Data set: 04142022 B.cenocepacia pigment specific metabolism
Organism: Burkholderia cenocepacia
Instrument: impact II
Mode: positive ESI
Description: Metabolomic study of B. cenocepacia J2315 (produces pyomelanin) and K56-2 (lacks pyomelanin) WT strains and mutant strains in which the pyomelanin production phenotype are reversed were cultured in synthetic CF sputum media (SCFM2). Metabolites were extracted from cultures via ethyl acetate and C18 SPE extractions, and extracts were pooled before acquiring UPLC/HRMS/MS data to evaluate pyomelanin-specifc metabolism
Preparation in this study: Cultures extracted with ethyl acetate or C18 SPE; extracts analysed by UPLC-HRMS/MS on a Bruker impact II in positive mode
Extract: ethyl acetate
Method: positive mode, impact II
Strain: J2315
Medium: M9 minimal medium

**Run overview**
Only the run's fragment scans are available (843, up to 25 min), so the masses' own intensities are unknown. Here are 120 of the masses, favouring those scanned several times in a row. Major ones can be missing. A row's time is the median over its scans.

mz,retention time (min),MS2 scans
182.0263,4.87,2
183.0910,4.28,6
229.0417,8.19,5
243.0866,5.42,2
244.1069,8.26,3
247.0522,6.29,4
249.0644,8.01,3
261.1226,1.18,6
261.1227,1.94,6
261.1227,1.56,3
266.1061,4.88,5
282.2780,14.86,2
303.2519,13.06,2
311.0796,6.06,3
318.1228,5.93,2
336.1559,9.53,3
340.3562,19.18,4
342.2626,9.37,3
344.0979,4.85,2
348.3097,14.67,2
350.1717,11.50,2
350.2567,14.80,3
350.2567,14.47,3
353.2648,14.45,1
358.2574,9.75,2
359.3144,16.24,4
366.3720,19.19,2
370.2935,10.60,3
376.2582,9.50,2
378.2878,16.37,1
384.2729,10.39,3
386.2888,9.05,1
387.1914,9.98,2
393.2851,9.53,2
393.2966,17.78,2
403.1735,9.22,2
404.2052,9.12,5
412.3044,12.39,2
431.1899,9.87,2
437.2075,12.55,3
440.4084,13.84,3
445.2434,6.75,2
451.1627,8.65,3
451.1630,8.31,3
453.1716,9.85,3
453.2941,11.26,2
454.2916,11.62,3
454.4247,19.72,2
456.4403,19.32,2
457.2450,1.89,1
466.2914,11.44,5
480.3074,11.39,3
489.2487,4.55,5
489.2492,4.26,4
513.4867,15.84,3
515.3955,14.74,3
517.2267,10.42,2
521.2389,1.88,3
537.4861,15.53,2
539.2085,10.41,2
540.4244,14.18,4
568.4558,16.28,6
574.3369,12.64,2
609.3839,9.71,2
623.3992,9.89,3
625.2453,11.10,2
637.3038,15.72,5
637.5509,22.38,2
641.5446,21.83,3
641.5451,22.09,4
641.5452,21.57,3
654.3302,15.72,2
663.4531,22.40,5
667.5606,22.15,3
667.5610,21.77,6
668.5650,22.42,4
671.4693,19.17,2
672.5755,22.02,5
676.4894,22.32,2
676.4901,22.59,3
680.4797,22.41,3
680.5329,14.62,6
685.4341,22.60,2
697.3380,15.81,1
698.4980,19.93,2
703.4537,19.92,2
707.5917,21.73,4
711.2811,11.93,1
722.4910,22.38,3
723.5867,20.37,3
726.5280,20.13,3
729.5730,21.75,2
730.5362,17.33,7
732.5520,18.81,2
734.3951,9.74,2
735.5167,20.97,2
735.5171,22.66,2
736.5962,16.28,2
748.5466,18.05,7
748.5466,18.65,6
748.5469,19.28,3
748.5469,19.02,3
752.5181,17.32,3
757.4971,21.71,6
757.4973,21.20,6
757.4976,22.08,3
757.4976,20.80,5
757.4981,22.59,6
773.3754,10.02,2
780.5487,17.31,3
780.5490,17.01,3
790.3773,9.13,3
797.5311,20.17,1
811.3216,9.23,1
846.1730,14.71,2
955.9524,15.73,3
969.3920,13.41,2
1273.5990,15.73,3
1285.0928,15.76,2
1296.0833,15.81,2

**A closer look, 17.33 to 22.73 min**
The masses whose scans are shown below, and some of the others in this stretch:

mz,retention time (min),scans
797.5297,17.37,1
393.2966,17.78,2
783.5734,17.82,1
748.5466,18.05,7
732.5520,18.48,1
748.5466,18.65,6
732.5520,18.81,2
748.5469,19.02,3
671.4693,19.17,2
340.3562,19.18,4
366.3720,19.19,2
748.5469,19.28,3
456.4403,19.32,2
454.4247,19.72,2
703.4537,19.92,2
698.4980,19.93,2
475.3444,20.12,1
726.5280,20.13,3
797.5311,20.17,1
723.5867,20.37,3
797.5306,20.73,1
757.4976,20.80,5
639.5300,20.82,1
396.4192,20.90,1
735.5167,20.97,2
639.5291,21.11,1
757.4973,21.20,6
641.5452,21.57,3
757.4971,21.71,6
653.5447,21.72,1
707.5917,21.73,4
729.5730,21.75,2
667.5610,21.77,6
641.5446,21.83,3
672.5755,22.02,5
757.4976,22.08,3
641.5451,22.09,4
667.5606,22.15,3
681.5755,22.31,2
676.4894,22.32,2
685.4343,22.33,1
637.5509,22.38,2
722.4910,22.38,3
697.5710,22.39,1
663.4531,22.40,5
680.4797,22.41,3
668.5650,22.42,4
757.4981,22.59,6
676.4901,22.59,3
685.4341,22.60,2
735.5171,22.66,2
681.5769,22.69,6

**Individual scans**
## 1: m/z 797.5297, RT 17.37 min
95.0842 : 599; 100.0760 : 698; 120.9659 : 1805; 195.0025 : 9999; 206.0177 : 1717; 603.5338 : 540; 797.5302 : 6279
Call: Best ion formula, uncertain: C42H79NaO10P+.

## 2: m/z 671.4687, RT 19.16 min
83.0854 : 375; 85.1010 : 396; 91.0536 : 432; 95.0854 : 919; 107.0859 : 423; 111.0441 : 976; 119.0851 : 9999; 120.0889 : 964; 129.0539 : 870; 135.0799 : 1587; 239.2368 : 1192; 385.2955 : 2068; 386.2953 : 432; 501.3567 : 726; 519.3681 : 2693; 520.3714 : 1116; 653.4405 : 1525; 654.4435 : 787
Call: Best ion formula, uncertain: C40H64NO7+. The selected precursor is its M+1 isotope peak.

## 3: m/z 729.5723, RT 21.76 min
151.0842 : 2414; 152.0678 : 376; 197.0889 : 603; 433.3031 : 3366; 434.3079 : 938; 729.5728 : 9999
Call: Likely formula C42H78N2O6 ([M+Na]+, ion C42H78N2NaO6+). Class: Carboxylic acids and derivatives.

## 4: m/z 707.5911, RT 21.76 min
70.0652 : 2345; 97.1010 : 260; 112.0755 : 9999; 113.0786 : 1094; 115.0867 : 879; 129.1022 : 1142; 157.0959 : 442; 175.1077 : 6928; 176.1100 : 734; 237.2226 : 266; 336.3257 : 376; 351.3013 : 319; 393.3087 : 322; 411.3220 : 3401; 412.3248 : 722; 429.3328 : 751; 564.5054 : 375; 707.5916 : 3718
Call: Comes out with scan 3, and the two masses fit one molecule, C42H78N2O6, as [M+Na]+ there and [M+H]+ here. The ion is then C42H79N2O6+.

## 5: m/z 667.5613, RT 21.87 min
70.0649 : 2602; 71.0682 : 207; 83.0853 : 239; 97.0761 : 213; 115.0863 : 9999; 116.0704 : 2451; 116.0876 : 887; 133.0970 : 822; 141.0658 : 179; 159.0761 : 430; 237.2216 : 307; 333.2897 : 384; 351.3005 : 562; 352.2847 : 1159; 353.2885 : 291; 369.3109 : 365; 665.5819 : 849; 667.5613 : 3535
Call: Likely formula C39H74N2O6 ([M+H]+, ion C39H75N2O6+). Class: Carboxylic acids and derivatives.
Chance of each structure for C39H74N2O6 [M+H]+:
- 0.11 CCCCCCC=CCCCCCCCC(O)CC(=O)OC(CCCCCCCCCCCCC)CC(=O)NC(CCCN)C(=O)O (in silico)
- 0.89 none of these

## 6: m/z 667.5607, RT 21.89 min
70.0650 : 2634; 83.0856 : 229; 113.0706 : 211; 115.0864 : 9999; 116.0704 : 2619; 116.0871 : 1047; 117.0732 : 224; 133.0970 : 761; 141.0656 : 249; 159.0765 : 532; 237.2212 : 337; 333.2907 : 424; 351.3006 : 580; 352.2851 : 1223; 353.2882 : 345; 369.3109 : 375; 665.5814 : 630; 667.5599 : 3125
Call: Likely formula C39H74N2O6 ([M+H]+, ion C39H75N2O6+). Class: Carboxylic acids and derivatives.
Chance of each structure for C39H74N2O6 [M+H]+:
- 0.11 CCCCCCC=CCCCCCCCC(O)CC(=O)OC(CCCCCCCCCCCCC)CC(=O)NC(CCCN)C(=O)O (in silico)
- 0.89 none of these

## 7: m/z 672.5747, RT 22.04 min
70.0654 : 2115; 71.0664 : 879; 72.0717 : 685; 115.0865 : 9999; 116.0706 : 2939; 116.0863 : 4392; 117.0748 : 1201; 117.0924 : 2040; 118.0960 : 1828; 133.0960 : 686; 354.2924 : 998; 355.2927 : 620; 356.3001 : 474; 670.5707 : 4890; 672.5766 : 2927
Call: By mass alone: 116.0706 C5H10NO2+, 115.0865 C5H11N2O+, 70.0654 C4H8N+. No formula scored well. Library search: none.

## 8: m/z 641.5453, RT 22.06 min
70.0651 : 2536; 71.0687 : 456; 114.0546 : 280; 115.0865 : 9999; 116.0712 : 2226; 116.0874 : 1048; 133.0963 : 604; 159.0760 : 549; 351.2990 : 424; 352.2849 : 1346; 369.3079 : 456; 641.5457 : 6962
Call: Likely formula C37H72N2O6 ([M+H]+, ion C37H73N2O6+). Class: Carboxylic acids and derivatives.

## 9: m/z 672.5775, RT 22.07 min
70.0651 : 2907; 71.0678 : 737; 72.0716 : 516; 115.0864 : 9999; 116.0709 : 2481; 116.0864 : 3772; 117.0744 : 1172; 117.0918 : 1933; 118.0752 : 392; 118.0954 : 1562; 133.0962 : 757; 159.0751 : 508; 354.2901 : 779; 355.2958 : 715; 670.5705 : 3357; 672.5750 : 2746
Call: By mass alone: 116.0709 C5H10NO2+, 115.0864 C5H11N2O+, 70.0651 C4H8N+. No formula scored well. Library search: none.

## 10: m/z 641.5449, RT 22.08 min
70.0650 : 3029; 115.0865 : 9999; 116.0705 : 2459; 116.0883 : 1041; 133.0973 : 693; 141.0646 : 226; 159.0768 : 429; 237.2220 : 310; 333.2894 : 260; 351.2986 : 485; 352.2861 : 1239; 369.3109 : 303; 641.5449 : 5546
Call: Likely formula C37H72N2O6 ([M+H]+, ion C37H73N2O6+). Class: Carboxylic acids and derivatives.

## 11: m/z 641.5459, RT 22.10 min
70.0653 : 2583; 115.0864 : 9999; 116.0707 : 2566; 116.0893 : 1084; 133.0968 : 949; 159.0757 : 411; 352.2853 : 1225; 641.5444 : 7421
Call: Likely formula C37H72N2O6 ([M+H]+, ion C37H73N2O6+). Class: Carboxylic acids and derivatives.

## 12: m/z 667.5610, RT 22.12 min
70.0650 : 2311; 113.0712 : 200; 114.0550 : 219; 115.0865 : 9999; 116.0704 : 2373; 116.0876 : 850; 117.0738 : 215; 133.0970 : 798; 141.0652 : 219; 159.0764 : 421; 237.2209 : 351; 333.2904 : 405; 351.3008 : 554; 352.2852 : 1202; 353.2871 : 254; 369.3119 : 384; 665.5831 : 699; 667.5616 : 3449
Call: Likely formula C39H74N2O6 ([M+H]+, ion C39H75N2O6+). Class: Carboxylic acids and derivatives.
Chance of each structure for C39H74N2O6 [M+H]+:
- 0.11 CCCCCCC=CCCCCCCCC(O)CC(=O)OC(CCCCCCCCCCCCC)CC(=O)NC(CCCN)C(=O)O (in silico)
- 0.89 none of these

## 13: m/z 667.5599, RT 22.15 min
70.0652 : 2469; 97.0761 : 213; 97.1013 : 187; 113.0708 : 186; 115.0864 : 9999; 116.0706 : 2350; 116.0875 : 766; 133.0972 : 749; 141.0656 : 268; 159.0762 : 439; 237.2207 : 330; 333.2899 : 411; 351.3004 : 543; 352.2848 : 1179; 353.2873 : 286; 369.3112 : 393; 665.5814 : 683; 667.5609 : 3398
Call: Likely formula C39H74N2O6 ([M+H]+, ion C39H75N2O6+). Class: Carboxylic acids and derivatives.
Chance of each structure for C39H74N2O6 [M+H]+:
- 0.11 CCCCCCC=CCCCCCCCC(O)CC(=O)OC(CCCCCCCCCCCCC)CC(=O)NC(CCCN)C(=O)O (in silico)
- 0.89 none of these

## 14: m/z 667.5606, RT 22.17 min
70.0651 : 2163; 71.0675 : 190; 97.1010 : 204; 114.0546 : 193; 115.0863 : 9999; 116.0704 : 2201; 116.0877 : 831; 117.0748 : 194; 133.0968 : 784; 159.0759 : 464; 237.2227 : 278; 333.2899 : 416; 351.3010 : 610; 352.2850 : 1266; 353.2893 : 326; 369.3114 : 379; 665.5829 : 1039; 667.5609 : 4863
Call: Likely formula C39H74N2O6 ([M+H]+, ion C39H75N2O6+). Class: Carboxylic acids and derivatives.
Chance of each structure for C39H74N2O6 [M+H]+:
- 0.11 CCCCCCC=CCCCCCCCC(O)CC(=O)OC(CCCCCCCCCCCCC)CC(=O)NC(CCCN)C(=O)O (in silico)
- 0.89 none of these

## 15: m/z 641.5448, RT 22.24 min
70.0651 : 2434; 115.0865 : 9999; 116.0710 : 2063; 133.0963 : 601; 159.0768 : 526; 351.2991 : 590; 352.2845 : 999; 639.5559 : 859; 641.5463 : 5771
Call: Likely formula C37H72N2O6 ([M+H]+, ion C37H73N2O6+). Class: Carboxylic acids and derivatives.

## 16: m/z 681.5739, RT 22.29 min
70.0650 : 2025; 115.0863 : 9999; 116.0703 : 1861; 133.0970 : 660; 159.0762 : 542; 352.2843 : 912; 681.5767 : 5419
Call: Tentatively CCCCCCCCCCCCCC(CC(=O)NC(CCCN)C(=O)O)OC(=O)CC(O)CCCCCCCC1CC1CCCCCC or a related isomer (C40H76N2O6, [M+H]+). Class: Carboxylic acids and derivatives.

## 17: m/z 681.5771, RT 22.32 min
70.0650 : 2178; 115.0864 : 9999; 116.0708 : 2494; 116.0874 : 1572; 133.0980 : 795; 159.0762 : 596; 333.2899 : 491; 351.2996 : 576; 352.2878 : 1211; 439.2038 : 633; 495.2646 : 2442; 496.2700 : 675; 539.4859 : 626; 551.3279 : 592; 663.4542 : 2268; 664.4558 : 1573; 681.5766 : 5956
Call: Likely formula C40H76N2O6 ([M+H]+, ion C40H77N2O6+). Class: Carboxylic acids and derivatives.
Chance of each structure for C40H76N2O6 [M+H]+:
- 0.44 CCCCCCCCCCCCCC(CC(=O)NC(CCCN)C(=O)O)OC(=O)CC(O)CCCCCCCC1CC1CCCCCC
- 0.25 CCCCCCCCCCCCCC(CC(=O)NC(CCCN)C(=O)O)OC(=O)C(O)CCCCCCCCC1CC1CCCCCC
- 0.31 none of these

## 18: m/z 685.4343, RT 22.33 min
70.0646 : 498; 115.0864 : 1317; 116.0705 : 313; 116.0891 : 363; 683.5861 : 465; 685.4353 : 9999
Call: By mass alone: 116.0705 C5H10NO2+, 115.0864 C5H11N2O+, 70.0646 C4H8N+. No formula scored well. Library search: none.

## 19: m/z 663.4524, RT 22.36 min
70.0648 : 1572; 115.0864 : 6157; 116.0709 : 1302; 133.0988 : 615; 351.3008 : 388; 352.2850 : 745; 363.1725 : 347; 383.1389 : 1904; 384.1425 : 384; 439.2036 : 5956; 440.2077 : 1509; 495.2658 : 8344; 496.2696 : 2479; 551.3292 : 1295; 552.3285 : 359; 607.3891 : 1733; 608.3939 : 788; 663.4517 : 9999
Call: Mass differences fit C4H8 to 607.3891. By mass alone: 116.0709 C5H10NO2+, 115.0864 C5H11N2O+, 70.0648 C4H8N+. No formula scored well. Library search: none.

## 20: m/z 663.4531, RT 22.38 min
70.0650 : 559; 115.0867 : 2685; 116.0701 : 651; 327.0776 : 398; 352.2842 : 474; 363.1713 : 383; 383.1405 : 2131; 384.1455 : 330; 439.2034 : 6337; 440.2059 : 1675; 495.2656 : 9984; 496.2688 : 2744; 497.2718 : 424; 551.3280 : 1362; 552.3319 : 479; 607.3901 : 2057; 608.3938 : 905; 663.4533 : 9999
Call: Mass differences fit C4H8 to 607.3901. [M+H]+ of C42H63O4P, probably Tris(2,4-di-tert-butylphenyl)phosphate, CC(C)(C)c1ccc(OP(=O)(Oc2ccc(C(C)(C)C)cc2C(C)(C)C)Oc2ccc(C(C)(C)C)cc2C(C)(C)C)c(C(C)(C)C)c1. Class: Organic phosphoric acids and derivatives.
Chance of each structure for C42H63O4P [M+H]+:
- 0.82 Tris(2,4-di-tert-butylphenyl)phosphate, CC(C)(C)c1ccc(OP(=O)(Oc2ccc(C(C)(C)C)cc2C(C)(C)C)Oc2ccc(C(C)(C)C)cc2C(C)(C)C)c(C(C)(C)C)c1
- 0.18 none of these

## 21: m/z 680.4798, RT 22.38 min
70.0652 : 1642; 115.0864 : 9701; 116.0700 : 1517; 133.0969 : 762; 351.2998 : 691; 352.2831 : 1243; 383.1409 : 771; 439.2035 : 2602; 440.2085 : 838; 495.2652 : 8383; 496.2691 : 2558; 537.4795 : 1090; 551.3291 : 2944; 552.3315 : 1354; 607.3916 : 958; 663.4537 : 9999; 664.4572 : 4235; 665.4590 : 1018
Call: Appears at about the same time as scan 20, and together they fit one molecule, C42H63O4P, as [M+H]+ there and [M+NH4]+ here. Mass differences fit NH3 to 663.4537. [M+NH4]+ of C42H63O4P, probably Tris(2,4-di-tert-butylphenyl)phosphate, CC(C)(C)c1ccc(OP(=O)(Oc2ccc(C(C)(C)C)cc2C(C)(C)C)Oc2ccc(C(C)(C)C)cc2C(C)(C)C)c(C(C)(C)C)c1. Class: Organic phosphoric acids and derivatives.
Chance of each structure for C42H63O4P [M+NH4]+:
- 0.79 Tris(2,4-di-tert-butylphenyl)phosphate, CC(C)(C)c1ccc(OP(=O)(Oc2ccc(C(C)(C)C)cc2C(C)(C)C)Oc2ccc(C(C)(C)C)cc2C(C)(C)C)c(C(C)(C)C)c1
- 0.21 none of these

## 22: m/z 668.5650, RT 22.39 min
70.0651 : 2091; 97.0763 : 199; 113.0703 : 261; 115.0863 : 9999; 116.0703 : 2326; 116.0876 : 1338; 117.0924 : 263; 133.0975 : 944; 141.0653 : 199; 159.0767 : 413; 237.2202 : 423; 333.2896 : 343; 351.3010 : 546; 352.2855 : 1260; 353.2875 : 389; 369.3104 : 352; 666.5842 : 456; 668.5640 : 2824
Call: Likely formula C39H74N2O6 ([M+H]+, ion C39H75N2O6+). Class: Carboxylic acids and derivatives. The selected precursor is its M+1 isotope peak.

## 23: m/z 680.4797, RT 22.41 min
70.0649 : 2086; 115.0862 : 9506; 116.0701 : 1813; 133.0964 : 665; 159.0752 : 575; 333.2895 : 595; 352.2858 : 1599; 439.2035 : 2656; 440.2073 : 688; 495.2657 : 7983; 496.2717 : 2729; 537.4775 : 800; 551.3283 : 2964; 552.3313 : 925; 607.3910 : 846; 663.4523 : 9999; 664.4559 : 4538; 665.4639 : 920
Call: Comes out with scan 20, and the two masses fit one molecule, C42H63O4P, as [M+H]+ there and [M+NH4]+ here. That would make the ion C42H67NO4P+.

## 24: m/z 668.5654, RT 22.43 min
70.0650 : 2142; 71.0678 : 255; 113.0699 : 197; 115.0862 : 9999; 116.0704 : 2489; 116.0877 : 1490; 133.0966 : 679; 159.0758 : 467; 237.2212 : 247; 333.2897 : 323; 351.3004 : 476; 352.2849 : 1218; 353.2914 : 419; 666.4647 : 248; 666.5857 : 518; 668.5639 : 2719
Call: Likely formula C39H74N2O6 ([M+H]+, ion C39H75N2O6+). Class: Carboxylic acids and derivatives. The selected precursor is its M+1 isotope peak.

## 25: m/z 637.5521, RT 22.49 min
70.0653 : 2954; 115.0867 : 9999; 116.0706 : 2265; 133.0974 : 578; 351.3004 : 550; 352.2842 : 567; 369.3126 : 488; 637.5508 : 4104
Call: Likely formula C38H72N2O5 ([M+H]+, ion C38H73N2O5+). Class: Carboxylic acids and derivatives.
Chance of each structure for C38H72N2O5 [M+H]+:
- 0.12 CCCCCCCCC=CCCCCCCCC(=O)OC(CCCCCCC)CCCCCCC(=O)NC(CCCN)C(=O)O
- 0.04 CCCCCCC=CCCCCCCCC(=O)OC(CCCCCCCC)CCCCCCCC(=O)NC(CCCN)C(=O)O
- 0.04 CCCCCCCCC=CCCCCCCCC(=O)OC(CCCCCCCCCCCC)CC(=O)NC(CCCN)C(=O)O (in silico)
- 0.03 CCCCCCCCC=CCCCCCCCCCC(=O)OC(CCCCCC)CCCCCC(=O)NC(CCCN)C(=O)O
- 0.77 none of these

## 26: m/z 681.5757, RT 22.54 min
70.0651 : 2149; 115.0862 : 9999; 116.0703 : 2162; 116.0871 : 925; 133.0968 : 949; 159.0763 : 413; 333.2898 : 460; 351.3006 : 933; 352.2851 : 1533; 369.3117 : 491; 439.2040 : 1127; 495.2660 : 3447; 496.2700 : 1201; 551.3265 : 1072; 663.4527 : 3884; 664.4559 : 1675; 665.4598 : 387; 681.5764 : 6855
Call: Likely formula C40H76N2O6 ([M+H]+, ion C40H77N2O6+). Class: Carboxylic acids and derivatives.
Chance of each structure for C40H76N2O6 [M+H]+:
- 0.44 CCCCCCCCCCCCCC(CC(=O)NC(CCCN)C(=O)O)OC(=O)CC(O)CCCCCCCC1CC1CCCCCC
- 0.25 CCCCCCCCCCCCCC(CC(=O)NC(CCCN)C(=O)O)OC(=O)C(O)CCCCCCCCC1CC1CCCCCC
- 0.31 none of these

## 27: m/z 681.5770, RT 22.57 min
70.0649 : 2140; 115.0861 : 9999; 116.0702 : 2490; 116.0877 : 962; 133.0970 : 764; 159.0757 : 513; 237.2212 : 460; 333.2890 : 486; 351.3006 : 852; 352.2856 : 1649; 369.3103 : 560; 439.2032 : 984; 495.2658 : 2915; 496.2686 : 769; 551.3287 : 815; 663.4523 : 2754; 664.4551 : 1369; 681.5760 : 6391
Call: Likely formula C40H76N2O6 ([M+H]+, ion C40H77N2O6+). Class: Carboxylic acids and derivatives.
Chance of each structure for C40H76N2O6 [M+H]+:
- 0.44 CCCCCCCCCCCCCC(CC(=O)NC(CCCN)C(=O)O)OC(=O)CC(O)CCCCCCCC1CC1CCCCCC
- 0.25 CCCCCCCCCCCCCC(CC(=O)NC(CCCN)C(=O)O)OC(=O)C(O)CCCCCCCCC1CC1CCCCCC
- 0.31 none of these

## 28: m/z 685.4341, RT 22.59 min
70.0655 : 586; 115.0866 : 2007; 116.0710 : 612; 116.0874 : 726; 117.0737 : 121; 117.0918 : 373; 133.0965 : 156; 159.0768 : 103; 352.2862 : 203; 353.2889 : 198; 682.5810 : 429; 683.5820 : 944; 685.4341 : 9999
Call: By mass alone: 133.0965 C5H13N2O2+, 116.0710 C5H10NO2+, 115.0866 C5H11N2O+, 70.0655 C4H8N+. No formula scored well. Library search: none.

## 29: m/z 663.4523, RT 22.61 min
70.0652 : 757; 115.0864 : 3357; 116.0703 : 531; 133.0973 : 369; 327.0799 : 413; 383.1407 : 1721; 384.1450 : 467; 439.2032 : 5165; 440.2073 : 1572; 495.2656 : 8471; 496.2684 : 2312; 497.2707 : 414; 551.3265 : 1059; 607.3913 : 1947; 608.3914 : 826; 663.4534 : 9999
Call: Mass differences fit C4H8 to 607.3913. [M+H]+ of C42H63O4P, probably Tris(2,4-di-tert-butylphenyl)phosphate, CC(C)(C)c1ccc(OP(=O)(Oc2ccc(C(C)(C)C)cc2C(C)(C)C)Oc2ccc(C(C)(C)C)cc2C(C)(C)C)c(C(C)(C)C)c1. Class: Organic phosphoric acids and derivatives.
Chance of each structure for C42H63O4P [M+H]+:
- 0.81 Tris(2,4-di-tert-butylphenyl)phosphate, CC(C)(C)c1ccc(OP(=O)(Oc2ccc(C(C)(C)C)cc2C(C)(C)C)Oc2ccc(C(C)(C)C)cc2C(C)(C)C)c(C(C)(C)C)c1
- 0.19 none of these

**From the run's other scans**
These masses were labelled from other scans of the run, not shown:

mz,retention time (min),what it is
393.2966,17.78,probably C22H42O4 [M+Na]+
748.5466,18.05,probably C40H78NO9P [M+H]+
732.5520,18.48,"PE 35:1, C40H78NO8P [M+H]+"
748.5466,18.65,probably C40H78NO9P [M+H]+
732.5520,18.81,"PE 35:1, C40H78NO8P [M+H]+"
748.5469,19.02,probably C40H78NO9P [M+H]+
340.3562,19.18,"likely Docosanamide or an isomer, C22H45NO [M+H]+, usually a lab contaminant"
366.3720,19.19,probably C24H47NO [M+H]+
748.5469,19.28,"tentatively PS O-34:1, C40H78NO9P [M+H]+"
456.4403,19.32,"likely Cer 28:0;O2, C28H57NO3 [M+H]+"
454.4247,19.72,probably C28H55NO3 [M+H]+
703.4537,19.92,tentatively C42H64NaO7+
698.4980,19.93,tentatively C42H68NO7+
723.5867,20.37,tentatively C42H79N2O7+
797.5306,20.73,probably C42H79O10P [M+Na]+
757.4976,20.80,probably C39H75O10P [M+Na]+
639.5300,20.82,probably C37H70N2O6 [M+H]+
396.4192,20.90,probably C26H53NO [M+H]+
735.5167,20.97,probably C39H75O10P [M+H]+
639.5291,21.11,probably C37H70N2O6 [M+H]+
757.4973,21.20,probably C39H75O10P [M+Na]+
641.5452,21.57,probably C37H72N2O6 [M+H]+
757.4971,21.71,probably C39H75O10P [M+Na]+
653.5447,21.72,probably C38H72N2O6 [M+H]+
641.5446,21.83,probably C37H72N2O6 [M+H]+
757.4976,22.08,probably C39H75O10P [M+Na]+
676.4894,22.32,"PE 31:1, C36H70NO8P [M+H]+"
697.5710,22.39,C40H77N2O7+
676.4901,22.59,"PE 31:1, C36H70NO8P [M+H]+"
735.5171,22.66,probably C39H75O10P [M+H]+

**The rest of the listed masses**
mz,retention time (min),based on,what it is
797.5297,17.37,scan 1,tentatively C42H79NaO10P+
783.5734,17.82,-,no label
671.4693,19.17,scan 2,perhaps an isotope peak of C40H64NO7+
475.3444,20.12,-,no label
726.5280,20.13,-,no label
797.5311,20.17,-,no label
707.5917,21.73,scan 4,probably C42H78N2O6 [M+H]+
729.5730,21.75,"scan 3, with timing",probably [M+Na]+ of the molecule that gives 707.5917 (C42H78N2O6)
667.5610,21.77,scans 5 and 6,probably C39H74N2O6 [M+H]+
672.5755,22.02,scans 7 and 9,no label
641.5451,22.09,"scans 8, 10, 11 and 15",probably C37H72N2O6 [M+H]+
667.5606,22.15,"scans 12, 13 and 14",probably C39H74N2O6 [M+H]+
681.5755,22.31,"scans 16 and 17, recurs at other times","tentatively CCCCCCCCCCCCCC(CC(=O)NC(CCCN)C(=O)O)OC(=O)CC(O)CCCCCCCC1CC1CCCCCC or an isomer, C40H76N2O6 [M+H]+ (perhaps background, or a peak's tail)"
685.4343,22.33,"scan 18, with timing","probably [M+Na]+ of the molecule that gives 663.4531 (likely Tris(2,4-di-tert-butylphenyl)phosphate), usually a lab contaminant"
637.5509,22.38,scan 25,probably C38H72N2O5 [M+H]+
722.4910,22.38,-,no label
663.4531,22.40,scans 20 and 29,"likely Tris(2,4-di-tert-butylphenyl)phosphate, C42H63O4P [M+H]+, usually a lab contaminant"
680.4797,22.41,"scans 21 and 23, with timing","probably [M+NH4]+ of the molecule that gives 663.4531 (likely Tris(2,4-di-tert-butylphenyl)phosphate), usually a lab contaminant"
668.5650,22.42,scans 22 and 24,perhaps an isotope peak of C39H75N2O6+
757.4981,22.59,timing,probably [M+Na]+ of the molecule that gives 735.5171 (C39H75O10P)
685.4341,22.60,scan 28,no label
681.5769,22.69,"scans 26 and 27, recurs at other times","probably C40H76N2O6 [M+H]+ (perhaps background, or a peak's tail)"

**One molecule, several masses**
- At 21.73 min, 2 masses probably come from one molecule, C42H78N2O6: 707.5917 [M+H]+ and 729.5730 [M+Na]+.
- At 22.40 min, 3 masses probably come from one molecule, likely Tris(2,4-di-tert-butylphenyl)phosphate (C42H63O4P), usually a lab contaminant: 663.4531 [M+H]+, 685.4343 [M+Na]+ and 680.4797 [M+NH4]+.
- At 22.66 min, 2 masses probably come from one molecule, C39H75O10P: 735.5171 [M+H]+ and 757.4981 [M+Na]+.